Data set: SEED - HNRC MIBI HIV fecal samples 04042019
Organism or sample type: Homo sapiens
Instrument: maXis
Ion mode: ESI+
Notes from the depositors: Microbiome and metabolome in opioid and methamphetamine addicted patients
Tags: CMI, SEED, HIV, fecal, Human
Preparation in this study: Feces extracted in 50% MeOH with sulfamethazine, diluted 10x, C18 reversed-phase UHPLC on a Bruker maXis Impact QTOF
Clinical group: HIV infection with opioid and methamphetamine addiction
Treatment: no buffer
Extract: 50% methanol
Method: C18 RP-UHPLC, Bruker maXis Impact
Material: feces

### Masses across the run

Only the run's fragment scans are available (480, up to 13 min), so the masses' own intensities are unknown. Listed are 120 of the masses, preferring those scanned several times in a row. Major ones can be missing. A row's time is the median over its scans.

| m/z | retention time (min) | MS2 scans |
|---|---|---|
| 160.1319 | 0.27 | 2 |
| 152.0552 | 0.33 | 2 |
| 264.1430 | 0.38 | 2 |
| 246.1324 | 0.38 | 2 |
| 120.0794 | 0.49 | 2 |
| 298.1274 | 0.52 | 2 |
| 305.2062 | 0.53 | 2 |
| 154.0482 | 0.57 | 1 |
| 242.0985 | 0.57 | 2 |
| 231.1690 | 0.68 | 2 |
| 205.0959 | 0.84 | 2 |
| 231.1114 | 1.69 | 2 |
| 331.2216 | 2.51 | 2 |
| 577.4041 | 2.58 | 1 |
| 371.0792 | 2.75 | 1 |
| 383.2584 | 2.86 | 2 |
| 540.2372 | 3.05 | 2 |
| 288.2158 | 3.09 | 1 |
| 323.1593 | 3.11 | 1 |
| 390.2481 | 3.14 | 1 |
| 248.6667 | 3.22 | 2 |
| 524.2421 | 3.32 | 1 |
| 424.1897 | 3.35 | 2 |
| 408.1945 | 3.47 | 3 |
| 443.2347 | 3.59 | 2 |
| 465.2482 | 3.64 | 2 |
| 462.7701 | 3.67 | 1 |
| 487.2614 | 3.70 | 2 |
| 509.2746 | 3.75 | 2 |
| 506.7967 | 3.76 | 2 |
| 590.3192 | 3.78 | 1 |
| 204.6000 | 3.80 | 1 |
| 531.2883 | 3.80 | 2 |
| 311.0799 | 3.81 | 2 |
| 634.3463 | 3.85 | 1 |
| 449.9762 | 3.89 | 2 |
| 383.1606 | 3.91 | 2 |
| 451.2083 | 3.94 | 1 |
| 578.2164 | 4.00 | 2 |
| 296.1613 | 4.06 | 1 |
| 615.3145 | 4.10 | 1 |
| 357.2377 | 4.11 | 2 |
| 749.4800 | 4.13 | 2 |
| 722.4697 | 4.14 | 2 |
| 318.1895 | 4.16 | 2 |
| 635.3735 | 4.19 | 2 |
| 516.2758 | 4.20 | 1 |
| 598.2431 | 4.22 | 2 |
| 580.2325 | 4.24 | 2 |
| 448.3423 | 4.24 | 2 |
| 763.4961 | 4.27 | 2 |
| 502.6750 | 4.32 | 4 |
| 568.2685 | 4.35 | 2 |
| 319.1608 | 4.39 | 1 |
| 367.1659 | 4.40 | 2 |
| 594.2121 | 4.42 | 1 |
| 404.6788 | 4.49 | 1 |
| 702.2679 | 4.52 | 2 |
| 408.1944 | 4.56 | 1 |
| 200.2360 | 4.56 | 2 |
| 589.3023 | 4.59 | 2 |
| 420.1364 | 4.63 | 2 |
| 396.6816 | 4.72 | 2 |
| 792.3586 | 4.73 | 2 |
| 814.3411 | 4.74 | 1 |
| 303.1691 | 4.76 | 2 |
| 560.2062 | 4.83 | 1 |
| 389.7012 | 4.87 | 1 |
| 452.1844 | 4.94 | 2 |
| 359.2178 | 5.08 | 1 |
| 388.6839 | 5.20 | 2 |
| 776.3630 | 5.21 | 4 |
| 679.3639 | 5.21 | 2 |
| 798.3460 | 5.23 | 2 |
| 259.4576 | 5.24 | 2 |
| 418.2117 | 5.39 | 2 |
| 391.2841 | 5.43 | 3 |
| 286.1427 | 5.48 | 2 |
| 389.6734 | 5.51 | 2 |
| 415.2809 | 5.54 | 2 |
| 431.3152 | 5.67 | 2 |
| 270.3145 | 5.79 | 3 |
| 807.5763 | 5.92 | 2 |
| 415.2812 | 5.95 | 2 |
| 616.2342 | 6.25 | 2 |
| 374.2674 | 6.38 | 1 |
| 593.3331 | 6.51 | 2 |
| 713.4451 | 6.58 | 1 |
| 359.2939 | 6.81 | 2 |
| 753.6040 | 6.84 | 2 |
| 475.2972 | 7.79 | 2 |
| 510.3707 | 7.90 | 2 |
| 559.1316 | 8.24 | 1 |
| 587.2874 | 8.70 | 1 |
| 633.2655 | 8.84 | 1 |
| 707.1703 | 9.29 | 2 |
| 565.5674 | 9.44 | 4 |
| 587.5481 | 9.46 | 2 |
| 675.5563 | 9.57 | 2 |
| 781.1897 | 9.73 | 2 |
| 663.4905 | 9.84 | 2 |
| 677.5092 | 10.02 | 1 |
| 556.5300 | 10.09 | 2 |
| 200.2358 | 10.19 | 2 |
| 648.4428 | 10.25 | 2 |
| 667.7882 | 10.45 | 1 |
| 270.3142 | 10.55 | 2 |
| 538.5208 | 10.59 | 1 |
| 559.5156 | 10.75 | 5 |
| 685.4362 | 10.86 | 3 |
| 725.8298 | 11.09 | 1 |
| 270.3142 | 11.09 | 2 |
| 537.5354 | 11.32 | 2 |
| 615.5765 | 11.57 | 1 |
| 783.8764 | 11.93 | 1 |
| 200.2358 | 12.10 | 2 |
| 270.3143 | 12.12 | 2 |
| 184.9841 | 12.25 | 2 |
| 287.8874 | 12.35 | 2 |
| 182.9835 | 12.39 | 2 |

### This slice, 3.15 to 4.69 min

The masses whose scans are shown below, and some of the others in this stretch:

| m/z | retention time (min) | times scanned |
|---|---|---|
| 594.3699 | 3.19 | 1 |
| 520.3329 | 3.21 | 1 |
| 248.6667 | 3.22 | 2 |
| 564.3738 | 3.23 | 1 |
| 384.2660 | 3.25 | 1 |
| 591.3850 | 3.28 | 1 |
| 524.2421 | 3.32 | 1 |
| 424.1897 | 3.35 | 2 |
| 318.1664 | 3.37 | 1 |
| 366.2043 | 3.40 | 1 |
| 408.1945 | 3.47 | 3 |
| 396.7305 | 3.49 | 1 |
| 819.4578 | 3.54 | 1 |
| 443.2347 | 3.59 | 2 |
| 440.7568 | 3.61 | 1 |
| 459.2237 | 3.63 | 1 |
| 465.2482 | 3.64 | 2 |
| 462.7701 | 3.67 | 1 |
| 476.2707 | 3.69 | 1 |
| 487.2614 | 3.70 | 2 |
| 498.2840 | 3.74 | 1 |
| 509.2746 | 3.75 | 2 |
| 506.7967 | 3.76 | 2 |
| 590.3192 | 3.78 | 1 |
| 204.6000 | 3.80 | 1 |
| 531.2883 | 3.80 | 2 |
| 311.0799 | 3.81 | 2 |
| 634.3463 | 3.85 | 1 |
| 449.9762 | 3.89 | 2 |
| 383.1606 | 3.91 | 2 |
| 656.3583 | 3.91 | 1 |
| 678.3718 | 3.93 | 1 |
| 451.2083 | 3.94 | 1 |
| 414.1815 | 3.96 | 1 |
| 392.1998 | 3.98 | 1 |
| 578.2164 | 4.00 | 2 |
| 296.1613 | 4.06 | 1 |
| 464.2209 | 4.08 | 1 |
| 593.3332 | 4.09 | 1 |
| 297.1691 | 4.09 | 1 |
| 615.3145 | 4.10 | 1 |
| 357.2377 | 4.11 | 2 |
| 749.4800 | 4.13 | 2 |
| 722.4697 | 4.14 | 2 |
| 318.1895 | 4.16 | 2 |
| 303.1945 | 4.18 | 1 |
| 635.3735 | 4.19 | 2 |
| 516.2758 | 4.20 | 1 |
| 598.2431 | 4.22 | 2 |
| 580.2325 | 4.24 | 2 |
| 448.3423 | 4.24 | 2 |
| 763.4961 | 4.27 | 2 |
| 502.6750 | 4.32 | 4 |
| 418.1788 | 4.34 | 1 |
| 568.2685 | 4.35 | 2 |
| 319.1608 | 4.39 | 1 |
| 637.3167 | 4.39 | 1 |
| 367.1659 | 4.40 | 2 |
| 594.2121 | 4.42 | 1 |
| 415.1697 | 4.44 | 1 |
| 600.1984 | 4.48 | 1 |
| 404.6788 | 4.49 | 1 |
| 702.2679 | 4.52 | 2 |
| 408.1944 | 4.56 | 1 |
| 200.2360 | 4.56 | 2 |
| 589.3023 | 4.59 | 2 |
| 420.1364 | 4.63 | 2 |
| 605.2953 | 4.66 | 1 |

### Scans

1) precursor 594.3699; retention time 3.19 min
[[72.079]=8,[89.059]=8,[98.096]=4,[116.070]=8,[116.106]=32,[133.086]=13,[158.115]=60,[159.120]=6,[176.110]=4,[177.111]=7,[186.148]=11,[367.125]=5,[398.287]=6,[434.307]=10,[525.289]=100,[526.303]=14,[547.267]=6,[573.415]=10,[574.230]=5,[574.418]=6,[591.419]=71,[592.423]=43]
Ion formula C25H56NO14+; adduct and structure open. This scan alone may not settle the call. Much of the strong signal is not assigned to this ion.

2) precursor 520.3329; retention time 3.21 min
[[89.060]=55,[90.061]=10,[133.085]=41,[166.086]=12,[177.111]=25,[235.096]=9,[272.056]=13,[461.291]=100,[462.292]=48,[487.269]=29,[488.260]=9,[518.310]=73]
Ion formula C22H50NO12+; adduct and structure open. This scan alone may not settle the call.

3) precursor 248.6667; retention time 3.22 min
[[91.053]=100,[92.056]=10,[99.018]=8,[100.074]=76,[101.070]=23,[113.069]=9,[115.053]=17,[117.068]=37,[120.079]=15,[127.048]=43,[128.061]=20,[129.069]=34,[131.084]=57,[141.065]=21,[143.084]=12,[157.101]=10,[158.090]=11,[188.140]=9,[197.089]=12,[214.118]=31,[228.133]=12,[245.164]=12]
No confident formula. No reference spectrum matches.

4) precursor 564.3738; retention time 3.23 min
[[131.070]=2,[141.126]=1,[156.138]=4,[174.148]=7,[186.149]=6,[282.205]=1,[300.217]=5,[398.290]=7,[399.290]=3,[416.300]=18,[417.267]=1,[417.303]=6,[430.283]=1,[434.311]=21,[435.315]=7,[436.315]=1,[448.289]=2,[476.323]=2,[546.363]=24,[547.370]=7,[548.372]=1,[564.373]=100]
Low-mass fragments fit 156.138 C9H18NO+. No confident formula. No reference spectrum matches.

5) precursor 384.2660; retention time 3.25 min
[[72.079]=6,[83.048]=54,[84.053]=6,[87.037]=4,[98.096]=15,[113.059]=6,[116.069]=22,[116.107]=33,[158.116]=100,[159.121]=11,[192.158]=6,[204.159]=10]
Low-mass fragments fit 116.069 C5H10NO2+, 98.096 C6H12N+. Formula candidates: C21H39NO3P+ 0.11. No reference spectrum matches.

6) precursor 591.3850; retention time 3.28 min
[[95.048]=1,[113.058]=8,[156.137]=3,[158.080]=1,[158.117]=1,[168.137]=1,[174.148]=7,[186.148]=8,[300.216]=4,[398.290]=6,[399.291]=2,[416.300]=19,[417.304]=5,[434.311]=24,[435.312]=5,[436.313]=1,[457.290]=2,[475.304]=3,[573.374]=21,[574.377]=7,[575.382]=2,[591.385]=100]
Precursor loses H2O to 573.374. Low-mass fragments fit 158.117 C8H16NO2+. Formula candidates: C29H55N2O10+ 0.16. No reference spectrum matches.

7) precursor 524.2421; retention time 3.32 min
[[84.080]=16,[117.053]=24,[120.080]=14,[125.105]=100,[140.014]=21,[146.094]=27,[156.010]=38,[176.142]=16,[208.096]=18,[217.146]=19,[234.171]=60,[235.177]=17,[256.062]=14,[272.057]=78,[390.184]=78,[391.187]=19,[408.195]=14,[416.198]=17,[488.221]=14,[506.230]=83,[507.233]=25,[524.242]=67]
Tentative composition C25H38N3O7S+. Class: Benzene and substituted derivatives.
Assigned peaks: 84.080 C5H10N+; 117.053 C5H9O3+; 120.080 C8H10N+; 125.105 C7H13N2+; 140.014 C6H6NOS+; 146.094 C10H12N+; 156.010 C6H6NO2S+; 176.142 C12H18N+; 208.096 C11H14NO3+; 256.062 C11H14NO4S+; 272.057 C11H14NO5S+; 390.184 C20H28N3O3S+; 416.198 C22H30N3O3S+; 506.230 C25H36N3O6S+ loss of H2O; 524.242 C25H38N3O7S+ precursor

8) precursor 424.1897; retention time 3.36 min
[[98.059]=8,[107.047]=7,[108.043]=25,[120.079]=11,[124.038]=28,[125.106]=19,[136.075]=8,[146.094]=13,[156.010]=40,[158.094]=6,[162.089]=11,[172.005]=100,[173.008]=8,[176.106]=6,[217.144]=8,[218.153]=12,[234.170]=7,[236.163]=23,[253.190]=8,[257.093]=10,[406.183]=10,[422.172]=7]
Tentative composition C20H30N3O5S+. Class: Benzene and substituted derivatives.
Assigned peaks: 98.059 C5H8NO+; 107.047 C7H7O+; 108.043 C6H6NO+; 120.079 C8H10N+; 124.038 C6H6NO2+; 125.106 C7H13N2+; 136.075 C8H10NO+; 146.094 C10H12N+; 156.010 C6H6NO2S+; 158.094 C11H12N+; 162.089 C10H12NO+; 172.005 C6H6NO3S+; 176.106 C11H14NO+; 218.153 C14H20NO+; 234.170 C11H24NO4+; 236.163 C14H22NO2+; 253.190 C14H25N2O2+

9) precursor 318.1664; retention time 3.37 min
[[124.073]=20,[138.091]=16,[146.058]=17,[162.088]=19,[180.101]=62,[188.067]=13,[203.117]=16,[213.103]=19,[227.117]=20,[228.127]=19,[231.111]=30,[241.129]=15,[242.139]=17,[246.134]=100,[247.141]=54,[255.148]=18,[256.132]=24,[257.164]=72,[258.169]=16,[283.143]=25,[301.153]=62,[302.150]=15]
Reads as calcium adduct ion (CaC13H30N2O2S+).

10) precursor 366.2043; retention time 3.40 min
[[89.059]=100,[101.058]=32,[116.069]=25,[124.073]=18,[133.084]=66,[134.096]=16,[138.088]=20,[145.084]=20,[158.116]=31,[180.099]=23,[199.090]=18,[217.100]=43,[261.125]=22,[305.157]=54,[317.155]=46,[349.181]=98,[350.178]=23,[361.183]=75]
Low-mass fragments fit 134.096 C9H12N+, 116.069 C5H10NO2+, 89.059 C4H9O2+. Often a marker: 89.059 (polyethylene glycol unit); isomers are possible. No confident formula. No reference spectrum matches.

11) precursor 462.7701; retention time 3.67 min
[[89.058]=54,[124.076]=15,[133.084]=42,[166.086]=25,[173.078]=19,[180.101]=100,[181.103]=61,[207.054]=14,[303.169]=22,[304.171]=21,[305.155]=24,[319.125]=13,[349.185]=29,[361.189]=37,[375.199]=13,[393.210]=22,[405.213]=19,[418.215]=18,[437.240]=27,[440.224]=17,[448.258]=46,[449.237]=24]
Low-mass fragments fit 124.076 C7H10NO+, 89.058 C4H9O2+. Often a marker: 89.058 (polyethylene glycol unit); isomers are possible. No confident formula. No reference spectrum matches.

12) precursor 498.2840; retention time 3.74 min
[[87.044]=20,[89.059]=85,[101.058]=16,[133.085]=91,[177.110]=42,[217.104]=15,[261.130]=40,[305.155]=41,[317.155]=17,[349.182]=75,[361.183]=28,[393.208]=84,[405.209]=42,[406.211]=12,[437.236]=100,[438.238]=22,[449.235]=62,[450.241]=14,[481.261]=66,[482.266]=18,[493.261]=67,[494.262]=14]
Low-mass fragments fit 89.059 C4H9O2+, 87.044 C4H7O2+. Often a marker: 89.059 (polyethylene glycol unit); isomers are possible. No confident formula. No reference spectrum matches.

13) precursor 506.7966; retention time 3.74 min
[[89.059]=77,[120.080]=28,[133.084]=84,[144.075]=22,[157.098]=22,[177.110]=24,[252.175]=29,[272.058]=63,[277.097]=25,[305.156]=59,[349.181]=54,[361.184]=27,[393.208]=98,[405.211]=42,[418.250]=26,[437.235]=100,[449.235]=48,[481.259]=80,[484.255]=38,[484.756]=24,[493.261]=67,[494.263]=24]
Low-mass fragments fit 120.080 C8H10N+, 89.059 C4H9O2+. Often a marker: 120.080 (phenylalanine immonium), 89.059 (polyethylene glycol unit); isomers are possible. No confident formula. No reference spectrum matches.

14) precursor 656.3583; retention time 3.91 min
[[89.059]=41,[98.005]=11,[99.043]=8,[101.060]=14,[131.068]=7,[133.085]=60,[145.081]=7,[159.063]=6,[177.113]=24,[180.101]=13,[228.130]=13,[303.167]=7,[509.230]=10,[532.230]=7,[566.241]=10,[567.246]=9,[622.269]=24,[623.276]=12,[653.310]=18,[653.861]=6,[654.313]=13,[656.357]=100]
Low-mass fragments fit 101.060 C5H9O2+, 89.059 C4H9O2+. Often a marker: 89.059 (polyethylene glycol unit); isomers are possible. No confident formula. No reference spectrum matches.

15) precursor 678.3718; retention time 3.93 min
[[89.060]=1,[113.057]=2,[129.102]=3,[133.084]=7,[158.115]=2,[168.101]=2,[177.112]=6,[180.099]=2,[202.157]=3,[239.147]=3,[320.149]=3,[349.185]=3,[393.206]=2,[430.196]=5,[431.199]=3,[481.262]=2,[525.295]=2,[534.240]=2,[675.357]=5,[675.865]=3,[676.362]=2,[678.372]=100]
Low-mass fragments fit 129.102 C6H13N2O+, 89.060 C4H9O2+. Often a marker: 89.060 (polyethylene glycol unit); isomers are possible. No confident formula. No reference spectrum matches.

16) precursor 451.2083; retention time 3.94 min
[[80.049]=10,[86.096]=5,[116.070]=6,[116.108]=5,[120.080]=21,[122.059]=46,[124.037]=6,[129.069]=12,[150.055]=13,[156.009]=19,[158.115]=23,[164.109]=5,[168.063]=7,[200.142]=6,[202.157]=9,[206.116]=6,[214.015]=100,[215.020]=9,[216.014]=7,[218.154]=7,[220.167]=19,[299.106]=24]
Low-mass fragments fit 129.069 C10H9+, 120.080 C8H10N+, 116.070 C5H10NO2+, 86.096 C5H12N+, 80.049 C5H6N+. Often a marker: 120.080 (phenylalanine immonium); isomers are possible. No confident formula. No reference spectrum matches.

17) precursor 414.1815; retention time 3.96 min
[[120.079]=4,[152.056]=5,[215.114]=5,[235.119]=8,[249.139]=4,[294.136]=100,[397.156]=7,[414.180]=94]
Tentatively CC(C)CN(CC(O)C(N)Cc1ccccc1)S(=O)(=O)c1ccc(N)cc1 (C20H29N3O3S, [M+Na]+). Another ion of the same compound would help confirm this.
Assigned peaks: 120.079 C8H10N+; 215.114 C11H16N2NaO+; 235.119 C14H16N2Na+; 414.180 C20H29N3NaO3S+ precursor

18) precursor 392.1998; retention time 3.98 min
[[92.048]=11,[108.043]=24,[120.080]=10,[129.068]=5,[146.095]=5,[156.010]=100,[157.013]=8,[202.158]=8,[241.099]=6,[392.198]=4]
Elutes with scan 17, and the two masses fit one molecule, C20H29N3O3S, as [M+Na]+ there and [M+H]+ here. That would make the ion C20H30N3O3S+.
Candidates for C20H29N3O3S [M+H]+, with the chance of each: CC(C)CN(CC(O)C(N)Cc1ccccc1)S(=O)(=O)c1ccc(N)cc1 0.56; not listed 0.44
Assigned peaks: 92.048 C6H6N+; 108.043 C6H6NO+; 120.080 C8H10N+; 129.068 C10H9+; 146.095 C10H12N+; 156.010 C6H6NO2S+; 202.158 C14H20N+; 241.099 C11H17N2O2S+; 392.198 C20H30N3O3S+ precursor

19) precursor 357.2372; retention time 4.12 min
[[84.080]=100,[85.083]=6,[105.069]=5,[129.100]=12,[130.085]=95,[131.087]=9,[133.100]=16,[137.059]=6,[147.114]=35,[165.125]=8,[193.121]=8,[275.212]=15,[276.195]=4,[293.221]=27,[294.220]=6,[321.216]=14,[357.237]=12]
Ion C18H33N2O5+, likely [M+H]+ of C18H32N2O5; structure open. Class: Carboxylic acids and derivatives.
Assigned peaks: 84.080 C5H10N+; 105.069 C8H9+; 130.085 C6H12NO2+; 133.100 C10H13+; 137.059 C8H9O2+; 165.125 C11H17O+; 193.121 C12H17O2+; 275.212 C17H27N2O+; 276.195 C17H26NO2+; 293.221 C17H29N2O2+ loss of CH2O2 + H2O; 321.216 C18H29N2O3+ loss of 2 H2O; 357.237 C18H33N2O5+ precursor

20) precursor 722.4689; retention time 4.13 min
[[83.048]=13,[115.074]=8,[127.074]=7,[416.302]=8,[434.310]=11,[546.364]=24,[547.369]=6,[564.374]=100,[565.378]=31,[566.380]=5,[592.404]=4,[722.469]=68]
No confident formula. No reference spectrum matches.

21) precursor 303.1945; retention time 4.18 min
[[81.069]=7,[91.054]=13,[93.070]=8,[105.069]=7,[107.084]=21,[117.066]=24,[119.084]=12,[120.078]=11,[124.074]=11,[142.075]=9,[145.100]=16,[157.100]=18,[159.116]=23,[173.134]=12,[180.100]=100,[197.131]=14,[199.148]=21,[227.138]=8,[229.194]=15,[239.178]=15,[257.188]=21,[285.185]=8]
Ion formula C19H27O3+; adduct and structure open. This scan alone may not settle the call.
Assigned peaks: 81.069 C6H9+; 91.054 C7H7+; 93.070 C7H9+; 105.069 C8H9+; 107.084 C8H11+; 119.084 C9H11+; 145.100 C11H13+; 157.100 C12H13+; 159.116 C12H15+; 197.131 C15H17+; 199.148 C15H19+; 229.194 C17H25+ loss of C2H2O3; 239.178 C18H23+ loss of CH2O2 + H2O; 257.188 C18H25O+ loss of CH2O2

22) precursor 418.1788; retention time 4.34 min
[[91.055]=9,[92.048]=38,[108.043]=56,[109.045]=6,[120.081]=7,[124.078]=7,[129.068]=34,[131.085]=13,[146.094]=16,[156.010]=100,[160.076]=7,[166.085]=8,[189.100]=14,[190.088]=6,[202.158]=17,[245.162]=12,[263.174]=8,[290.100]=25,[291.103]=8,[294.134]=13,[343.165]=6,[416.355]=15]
Tentatively CC(C)CN(CC1OC(=O)NC1Cc1ccccc1)S(=O)(=O)c1ccc(N)cc1 (C21H27N3O4S, [M+H]+).
Candidates for C21H27N3O4S [M+H]+, with the chance of each: CC(C)CN(CC1OC(=O)NC1Cc1ccccc1)S(=O)(=O)c1ccc(N)cc1 0.55; CC(C)CN(CC(O)C(Cc1ccccc1)N=C=O)S(=O)(=O)c1ccc(N)cc1 0.07; not listed 0.38
Assigned peaks: 92.048 C6H6N+; 108.043 C6H6NO+; 120.081 C8H10N+; 129.068 C10H9+; 131.085 C10H11+; 146.094 C10H12N+; 156.010 C6H6NO2S+; 160.076 C10H10NO+; 166.085 C9H12NO2+; 189.100 C11H13N2O+; 190.088 C8H16NO2S+; 202.158 C14H20N+; 245.162 C15H21N2O+; 263.174 C15H23N2O2+; 290.100 C19H16NS+

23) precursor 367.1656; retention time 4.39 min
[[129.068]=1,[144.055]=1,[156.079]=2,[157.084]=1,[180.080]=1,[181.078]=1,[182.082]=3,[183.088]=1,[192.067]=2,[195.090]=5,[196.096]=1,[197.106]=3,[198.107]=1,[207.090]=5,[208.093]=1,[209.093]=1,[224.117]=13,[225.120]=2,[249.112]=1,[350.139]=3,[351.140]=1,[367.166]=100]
Formula C22H18N6, ion [M+H]+. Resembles Rilpivirine (Cc1cc(C=CC#N)cc(C)c1Nc1ccnc(Nc2ccc(C#N)cc2)n1) but not peak for peak; possibly an isomer.
Assigned peaks: 129.068 C10H9+; 144.055 C8H6N3+; 156.079 C11H10N+; 180.080 C13H10N+; 195.090 C13H11N2+; 197.106 C13H13N2+; 207.090 C14H11N2+; 224.117 C14H14N3+; 249.112 C15H13N4+; 350.139 C22H16N5+ loss of NH3; 367.166 C22H19N6+ precursor

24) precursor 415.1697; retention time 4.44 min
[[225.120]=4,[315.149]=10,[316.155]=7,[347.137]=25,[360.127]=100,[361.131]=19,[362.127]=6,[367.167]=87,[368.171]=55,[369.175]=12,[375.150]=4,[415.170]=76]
Precursor loses CH4S to 367.167. Formula candidates: C22H27N2O4S+ 0.11. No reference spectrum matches.

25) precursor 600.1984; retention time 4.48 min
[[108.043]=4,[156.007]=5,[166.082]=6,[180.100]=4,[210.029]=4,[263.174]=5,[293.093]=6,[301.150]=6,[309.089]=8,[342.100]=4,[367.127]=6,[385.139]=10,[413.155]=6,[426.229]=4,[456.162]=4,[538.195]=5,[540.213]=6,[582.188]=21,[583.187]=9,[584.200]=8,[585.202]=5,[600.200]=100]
Precursor loses H2O to 582.188. Formula candidates: C30H35NO10P+ 0.73; C35H31NNaO7+ 0.16. If right, neutral C30H34NO10P, [M+H]+. Under C30H35NO10P+: peaks explained: 582.188 C30H33NO9P+, 538.195 C29H33NO7P+, 210.029 C9H9NO3P+, 180.100 C10H14NO2+, 108.043 C6H6NO+. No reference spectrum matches.

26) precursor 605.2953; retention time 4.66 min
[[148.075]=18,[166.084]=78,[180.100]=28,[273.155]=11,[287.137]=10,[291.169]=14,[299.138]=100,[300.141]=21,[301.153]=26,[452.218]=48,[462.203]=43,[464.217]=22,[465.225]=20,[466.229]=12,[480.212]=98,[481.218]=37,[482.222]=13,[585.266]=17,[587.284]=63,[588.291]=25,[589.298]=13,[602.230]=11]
Ion C33H41N4O7+, likely [M+H]+ of C33H40N4O7; structure open.
Assigned peaks: 148.075 C9H10NO+; 166.084 C9H12NO2+; 180.100 C10H14NO2+; 287.137 C16H19N2O3+; 291.169 C16H23N2O3+; 301.153 C17H21N2O3+; 462.203 C31H28NO3+; 465.225 C28H33O6+; 466.229 C26H32N3O5+; 587.284 C33H39N4O6+ loss of H2O

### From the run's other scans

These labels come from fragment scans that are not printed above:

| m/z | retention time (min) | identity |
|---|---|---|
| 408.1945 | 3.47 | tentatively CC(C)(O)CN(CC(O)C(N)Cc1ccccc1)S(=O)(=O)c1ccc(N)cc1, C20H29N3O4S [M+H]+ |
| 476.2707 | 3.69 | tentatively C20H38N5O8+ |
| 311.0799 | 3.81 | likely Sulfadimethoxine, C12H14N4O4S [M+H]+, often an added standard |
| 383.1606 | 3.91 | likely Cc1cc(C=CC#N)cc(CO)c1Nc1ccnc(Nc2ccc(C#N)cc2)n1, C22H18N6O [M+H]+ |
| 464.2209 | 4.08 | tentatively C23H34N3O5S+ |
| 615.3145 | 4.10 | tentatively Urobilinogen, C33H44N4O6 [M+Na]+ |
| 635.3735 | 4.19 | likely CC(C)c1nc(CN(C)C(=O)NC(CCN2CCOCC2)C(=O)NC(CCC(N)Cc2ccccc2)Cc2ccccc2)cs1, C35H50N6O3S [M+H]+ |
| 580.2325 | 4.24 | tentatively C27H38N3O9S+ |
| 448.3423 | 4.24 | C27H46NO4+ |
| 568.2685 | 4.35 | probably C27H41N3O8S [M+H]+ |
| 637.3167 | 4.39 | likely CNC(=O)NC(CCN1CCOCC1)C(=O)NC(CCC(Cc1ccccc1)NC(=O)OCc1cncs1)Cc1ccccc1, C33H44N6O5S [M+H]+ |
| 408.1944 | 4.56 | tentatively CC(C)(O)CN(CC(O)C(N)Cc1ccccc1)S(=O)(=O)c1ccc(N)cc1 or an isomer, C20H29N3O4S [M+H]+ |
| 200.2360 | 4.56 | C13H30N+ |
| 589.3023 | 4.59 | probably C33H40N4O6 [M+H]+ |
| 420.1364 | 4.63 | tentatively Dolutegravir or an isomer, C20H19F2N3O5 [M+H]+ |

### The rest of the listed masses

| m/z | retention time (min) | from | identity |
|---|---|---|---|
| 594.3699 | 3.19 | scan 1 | probably C25H56NO14+ (the spectrum may be mixed) |
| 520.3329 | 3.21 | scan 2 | probably C22H50NO12+ |
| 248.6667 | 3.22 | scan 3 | unassigned |
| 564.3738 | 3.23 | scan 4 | unassigned |
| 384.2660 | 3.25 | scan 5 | unassigned |
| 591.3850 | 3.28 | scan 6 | unassigned |
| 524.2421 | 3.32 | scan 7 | tentatively C25H38N3O7S+ |
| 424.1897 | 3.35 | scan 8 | tentatively C20H30N3O5S+ |
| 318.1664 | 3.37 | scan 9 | probably a calcium adduct ion |
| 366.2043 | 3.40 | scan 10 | unassigned |
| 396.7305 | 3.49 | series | likely an ethoxylated polymer, in a series with steps of C2H4O |
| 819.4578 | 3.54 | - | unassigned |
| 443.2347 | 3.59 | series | likely an ethoxylated polymer, in a series with steps of C2H4O |
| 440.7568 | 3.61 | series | likely an ethoxylated polymer, in a series with steps of C2H4O |
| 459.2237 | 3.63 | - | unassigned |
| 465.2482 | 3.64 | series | likely an ethoxylated polymer, in a series with steps of C2H4O |
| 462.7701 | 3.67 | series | likely an ethoxylated polymer, in a series with steps of C2H4O |
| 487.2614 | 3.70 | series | likely an ethoxylated polymer, in a series with steps of C2H4O |
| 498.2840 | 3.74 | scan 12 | unassigned |
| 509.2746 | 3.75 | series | likely an ethoxylated polymer, in a series with steps of C2H4O |
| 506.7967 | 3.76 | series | likely an ethoxylated polymer, in a series with steps of C2H4O |
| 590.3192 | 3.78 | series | likely an ethoxylated polymer, in a series with steps of C2H4O |
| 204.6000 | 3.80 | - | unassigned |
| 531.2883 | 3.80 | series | likely an ethoxylated polymer, in a series with steps of C2H4O |
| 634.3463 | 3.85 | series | likely an ethoxylated polymer, in a series with steps of C2H4O |
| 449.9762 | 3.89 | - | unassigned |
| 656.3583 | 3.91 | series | likely an ethoxylated polymer, in a series with steps of C2H4O |
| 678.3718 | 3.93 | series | likely an ethoxylated polymer, in a series with steps of C2H4O |
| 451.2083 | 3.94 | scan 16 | unassigned |
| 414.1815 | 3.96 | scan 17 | tentatively CC(C)CN(CC(O)C(N)Cc1ccccc1)S(=O)(=O)c1ccc(N)cc1, C20H29N3O3S [M+Na]+ |
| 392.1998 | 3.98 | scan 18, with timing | probably [M+H]+ of the molecule that gives 414.1815 (C20H29N3O3S) |
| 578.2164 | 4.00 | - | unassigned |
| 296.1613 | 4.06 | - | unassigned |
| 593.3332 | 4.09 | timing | probably [M+H]+ of the molecule that gives 615.3145 (tentatively Urobilinogen) |
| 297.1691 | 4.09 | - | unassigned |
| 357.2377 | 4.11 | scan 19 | probably C18H32N2O5 [M+H]+ |
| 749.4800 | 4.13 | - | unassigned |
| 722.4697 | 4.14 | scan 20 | unassigned |
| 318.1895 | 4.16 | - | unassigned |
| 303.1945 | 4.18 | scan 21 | probably C19H27O3+ |
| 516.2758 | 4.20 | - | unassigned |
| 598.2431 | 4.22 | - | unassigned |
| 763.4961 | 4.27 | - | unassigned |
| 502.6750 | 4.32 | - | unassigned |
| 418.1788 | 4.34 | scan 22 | tentatively CC(C)CN(CC1OC(=O)NC1Cc1ccccc1)S(=O)(=O)c1ccc(N)cc1, C21H27N3O4S [M+H]+ |
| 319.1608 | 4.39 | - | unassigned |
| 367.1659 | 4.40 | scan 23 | tentatively Rilpivirine or an isomer, C22H18N6 [M+H]+ |
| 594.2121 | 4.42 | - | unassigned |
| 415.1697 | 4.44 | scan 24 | unassigned |
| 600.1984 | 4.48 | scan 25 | unassigned |
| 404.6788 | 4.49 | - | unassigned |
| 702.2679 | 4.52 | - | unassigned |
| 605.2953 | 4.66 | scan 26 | probably C33H40N4O7 [M+H]+ |

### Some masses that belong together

- At 3.96 min, 2 masses probably come from one molecule, tentatively CC(C)CN(CC(O)C(N)Cc1ccccc1)S(=O)(=O)c1ccc(N)cc1 (C20H29N3O3S): 414.1815 [M+Na]+ and 392.1998 [M+H]+.
- At 4.10 min, 2 masses probably come from one molecule, tentatively Urobilinogen (C33H44N4O6): 615.3145 [M+Na]+ and 593.3332 [M+H]+.